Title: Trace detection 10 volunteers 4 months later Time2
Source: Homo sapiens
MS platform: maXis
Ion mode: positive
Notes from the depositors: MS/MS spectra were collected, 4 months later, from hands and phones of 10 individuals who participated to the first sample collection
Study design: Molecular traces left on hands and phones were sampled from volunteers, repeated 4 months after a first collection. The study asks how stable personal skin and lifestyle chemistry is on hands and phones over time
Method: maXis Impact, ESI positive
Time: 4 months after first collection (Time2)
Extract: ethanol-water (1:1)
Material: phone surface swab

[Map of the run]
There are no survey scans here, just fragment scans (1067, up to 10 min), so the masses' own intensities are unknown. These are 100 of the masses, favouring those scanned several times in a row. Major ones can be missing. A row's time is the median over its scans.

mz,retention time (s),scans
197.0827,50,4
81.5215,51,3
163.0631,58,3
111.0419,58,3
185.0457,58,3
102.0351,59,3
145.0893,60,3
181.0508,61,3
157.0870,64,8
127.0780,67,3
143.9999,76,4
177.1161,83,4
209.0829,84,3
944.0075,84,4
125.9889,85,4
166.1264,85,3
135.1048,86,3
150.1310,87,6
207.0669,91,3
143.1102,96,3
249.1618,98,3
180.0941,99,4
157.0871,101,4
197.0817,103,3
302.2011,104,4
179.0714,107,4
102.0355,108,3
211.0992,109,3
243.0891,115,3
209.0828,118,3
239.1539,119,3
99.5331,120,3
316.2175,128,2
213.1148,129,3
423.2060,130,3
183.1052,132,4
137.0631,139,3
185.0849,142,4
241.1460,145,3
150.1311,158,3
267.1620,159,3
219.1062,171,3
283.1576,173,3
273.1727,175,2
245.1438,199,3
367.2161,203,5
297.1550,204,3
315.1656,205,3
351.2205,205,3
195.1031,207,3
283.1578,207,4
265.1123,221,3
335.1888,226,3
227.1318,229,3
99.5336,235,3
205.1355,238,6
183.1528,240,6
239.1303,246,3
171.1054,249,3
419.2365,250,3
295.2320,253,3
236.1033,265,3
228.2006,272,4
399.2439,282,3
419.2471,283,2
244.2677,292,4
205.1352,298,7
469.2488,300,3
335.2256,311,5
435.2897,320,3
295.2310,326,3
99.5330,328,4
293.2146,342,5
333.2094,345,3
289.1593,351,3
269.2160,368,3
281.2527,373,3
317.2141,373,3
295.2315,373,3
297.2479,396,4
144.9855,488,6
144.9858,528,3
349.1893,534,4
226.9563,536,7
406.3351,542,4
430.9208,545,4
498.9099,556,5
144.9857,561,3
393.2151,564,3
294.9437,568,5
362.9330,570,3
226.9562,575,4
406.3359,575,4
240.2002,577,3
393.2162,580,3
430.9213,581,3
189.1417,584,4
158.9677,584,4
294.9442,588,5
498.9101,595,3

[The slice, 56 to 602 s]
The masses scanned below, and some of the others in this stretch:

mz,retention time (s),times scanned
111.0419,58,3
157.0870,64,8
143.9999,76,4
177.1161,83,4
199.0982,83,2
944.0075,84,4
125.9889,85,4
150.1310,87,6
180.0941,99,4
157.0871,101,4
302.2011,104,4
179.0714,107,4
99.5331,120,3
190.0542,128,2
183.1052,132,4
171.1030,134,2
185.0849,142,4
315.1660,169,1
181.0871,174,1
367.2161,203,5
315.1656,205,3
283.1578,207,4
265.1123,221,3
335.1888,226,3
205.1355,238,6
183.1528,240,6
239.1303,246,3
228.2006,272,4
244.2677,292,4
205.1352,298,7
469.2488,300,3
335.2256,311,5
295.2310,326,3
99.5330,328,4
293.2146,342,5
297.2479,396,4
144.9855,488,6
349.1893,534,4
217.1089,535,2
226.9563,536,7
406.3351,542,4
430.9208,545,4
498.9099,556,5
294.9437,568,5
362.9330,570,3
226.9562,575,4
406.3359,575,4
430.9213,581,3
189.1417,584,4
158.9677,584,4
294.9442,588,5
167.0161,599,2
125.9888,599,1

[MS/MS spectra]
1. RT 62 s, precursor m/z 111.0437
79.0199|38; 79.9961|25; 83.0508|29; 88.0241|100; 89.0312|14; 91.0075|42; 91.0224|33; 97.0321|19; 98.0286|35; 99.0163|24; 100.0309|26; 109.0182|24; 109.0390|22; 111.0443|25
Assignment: Tentative composition C6H7O2+. Another ion of the same compound would help confirm this. Some main peaks are unassigned, so the spectrum may be mixed.

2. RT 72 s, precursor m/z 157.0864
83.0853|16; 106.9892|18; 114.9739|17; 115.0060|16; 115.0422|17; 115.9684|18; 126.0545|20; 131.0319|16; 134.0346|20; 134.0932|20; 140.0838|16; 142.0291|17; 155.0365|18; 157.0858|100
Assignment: Tentative composition C8H13O3+. This scan alone may not settle the call. Some main peaks are unassigned, so the spectrum may be mixed.

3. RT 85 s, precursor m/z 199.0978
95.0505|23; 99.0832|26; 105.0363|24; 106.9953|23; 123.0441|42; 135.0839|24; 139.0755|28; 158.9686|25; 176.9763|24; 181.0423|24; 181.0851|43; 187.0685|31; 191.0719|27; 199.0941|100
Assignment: Tentative composition C10H15O4+. Some main peaks are unassigned, so the spectrum may be mixed.

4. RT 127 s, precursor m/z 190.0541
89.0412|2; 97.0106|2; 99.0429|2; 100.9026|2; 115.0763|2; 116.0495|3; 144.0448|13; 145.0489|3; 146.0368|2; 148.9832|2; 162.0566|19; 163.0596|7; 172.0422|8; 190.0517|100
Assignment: Tentative composition C7H12NO3S+.
Annotated peaks: 190.0517 precursor | 172.0422 C7H10NO2S+ | 162.0566 C6H12NO2S+ | 115.0763 C6H11O2+ | 99.0429 C5H7O2+ | 97.0106 C5H5S+ | 89.0412 C4H9S+

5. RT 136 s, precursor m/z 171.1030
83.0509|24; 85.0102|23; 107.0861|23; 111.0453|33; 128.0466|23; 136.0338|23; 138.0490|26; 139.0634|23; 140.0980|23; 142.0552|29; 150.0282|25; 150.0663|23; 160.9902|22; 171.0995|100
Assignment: Tentative composition C9H15O3+. Some main peaks are unassigned, so the spectrum may be mixed.

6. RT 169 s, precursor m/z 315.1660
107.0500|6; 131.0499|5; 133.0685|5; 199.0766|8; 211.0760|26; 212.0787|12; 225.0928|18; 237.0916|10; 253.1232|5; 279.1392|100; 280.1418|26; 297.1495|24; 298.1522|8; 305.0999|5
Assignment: Reads as metal adduct ion.

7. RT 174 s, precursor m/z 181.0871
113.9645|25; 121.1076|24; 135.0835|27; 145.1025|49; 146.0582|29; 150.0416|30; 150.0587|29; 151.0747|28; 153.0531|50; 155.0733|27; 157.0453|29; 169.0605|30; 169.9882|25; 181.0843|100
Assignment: Tentative composition C10H13O3+. Some main peaks are unassigned, so the spectrum may be mixed.

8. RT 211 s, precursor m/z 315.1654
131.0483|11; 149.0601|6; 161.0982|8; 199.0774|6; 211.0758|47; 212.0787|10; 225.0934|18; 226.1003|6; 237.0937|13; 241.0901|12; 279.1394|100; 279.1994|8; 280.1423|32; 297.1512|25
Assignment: Reads as metal adduct ion.

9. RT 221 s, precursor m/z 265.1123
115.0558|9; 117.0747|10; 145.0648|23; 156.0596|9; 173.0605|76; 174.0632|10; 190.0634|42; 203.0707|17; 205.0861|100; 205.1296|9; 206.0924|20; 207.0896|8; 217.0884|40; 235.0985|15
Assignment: Reads as metal adduct ion.

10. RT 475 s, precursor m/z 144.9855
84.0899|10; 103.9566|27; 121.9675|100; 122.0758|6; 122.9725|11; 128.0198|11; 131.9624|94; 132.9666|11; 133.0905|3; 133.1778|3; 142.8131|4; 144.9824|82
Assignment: Reads as chromium adduct ion (CrC2H7NO3+).

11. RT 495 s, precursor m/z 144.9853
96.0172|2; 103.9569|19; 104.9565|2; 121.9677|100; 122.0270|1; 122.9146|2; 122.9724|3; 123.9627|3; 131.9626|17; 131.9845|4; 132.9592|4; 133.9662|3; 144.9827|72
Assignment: Reads as chromium adduct ion (CrC2H7NO3+).

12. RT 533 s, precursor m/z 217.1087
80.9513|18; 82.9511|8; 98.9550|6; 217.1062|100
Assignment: Reads as inorganic or metal-containing ion. This scan alone may not settle the call.

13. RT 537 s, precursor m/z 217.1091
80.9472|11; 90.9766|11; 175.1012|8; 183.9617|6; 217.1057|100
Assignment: Reads as inorganic or metal-containing ion. This scan alone may not settle the call.

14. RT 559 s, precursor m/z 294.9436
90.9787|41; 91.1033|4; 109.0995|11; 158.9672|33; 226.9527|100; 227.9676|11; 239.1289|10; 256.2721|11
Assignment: Reads as inorganic or metal-containing ion. This scan alone may not settle the call.

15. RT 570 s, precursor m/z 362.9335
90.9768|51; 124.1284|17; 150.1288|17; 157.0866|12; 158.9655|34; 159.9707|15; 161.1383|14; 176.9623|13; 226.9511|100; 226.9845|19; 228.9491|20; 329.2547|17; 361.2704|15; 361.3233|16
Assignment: Reads as inorganic or metal-containing ion. This scan alone may not settle the call.

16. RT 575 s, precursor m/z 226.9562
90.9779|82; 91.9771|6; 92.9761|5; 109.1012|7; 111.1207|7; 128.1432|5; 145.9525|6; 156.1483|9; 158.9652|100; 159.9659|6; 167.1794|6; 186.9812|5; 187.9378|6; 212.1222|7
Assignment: Reads as inorganic or metal-containing ion. This scan alone may not settle the call.

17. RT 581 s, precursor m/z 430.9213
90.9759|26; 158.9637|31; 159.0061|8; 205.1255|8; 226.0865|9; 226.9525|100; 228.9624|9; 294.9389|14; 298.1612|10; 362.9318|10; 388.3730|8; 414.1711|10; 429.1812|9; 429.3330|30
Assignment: Reads as inorganic or metal-containing ion. This scan alone may not settle the call.

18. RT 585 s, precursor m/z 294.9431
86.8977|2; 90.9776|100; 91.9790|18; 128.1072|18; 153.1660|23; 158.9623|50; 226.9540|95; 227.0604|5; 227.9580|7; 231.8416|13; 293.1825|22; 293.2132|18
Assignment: Reads as salt cluster ion (C4O4F6Na3+).

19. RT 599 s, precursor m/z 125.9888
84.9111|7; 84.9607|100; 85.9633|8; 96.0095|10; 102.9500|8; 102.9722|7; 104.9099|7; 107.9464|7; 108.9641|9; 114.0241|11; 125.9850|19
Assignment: Reads as inorganic or metal-containing ion.

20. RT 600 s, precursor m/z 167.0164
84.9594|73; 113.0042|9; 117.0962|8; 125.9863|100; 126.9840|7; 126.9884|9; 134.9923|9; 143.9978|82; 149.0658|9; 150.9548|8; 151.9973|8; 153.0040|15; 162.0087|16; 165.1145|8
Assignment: Reads as inorganic or metal-containing ion. This scan alone may not settle the call.

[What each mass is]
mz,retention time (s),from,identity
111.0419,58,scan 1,tentatively C6H7O2+ (the spectrum may be mixed)
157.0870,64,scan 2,tentatively C8H13O3+ (the spectrum may be mixed)
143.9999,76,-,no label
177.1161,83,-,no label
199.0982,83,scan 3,tentatively C10H15O4+ (the spectrum may be mixed)
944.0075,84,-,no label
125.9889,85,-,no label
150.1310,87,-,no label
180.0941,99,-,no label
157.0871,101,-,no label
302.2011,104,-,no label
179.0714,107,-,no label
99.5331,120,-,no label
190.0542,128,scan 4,tentatively C7H12NO3S+
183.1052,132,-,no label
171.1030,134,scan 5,tentatively C9H15O3+ (the spectrum may be mixed)
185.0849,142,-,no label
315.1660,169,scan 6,probably a metal adduct ion
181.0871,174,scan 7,tentatively C10H13O3+ (the spectrum may be mixed)
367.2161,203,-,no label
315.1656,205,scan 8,probably a metal adduct ion
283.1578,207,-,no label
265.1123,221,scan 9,probably a metal adduct ion
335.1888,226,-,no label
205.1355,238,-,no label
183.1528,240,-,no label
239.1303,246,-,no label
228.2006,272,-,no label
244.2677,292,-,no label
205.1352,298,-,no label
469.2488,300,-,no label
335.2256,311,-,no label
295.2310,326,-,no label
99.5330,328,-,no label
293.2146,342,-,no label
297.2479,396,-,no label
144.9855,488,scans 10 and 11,probably a chromium adduct ion
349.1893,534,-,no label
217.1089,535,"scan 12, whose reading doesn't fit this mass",no label
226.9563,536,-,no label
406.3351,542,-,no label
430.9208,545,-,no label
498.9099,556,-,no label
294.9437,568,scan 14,probably an inorganic or metal-containing ion
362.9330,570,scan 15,probably an inorganic or metal-containing ion
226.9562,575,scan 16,probably an inorganic or metal-containing ion
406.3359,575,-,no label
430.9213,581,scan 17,probably an inorganic or metal-containing ion
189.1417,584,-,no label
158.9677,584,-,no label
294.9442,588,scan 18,probably a salt cluster ion
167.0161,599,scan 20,probably an inorganic or metal-containing ion
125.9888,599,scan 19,probably an inorganic or metal-containing ion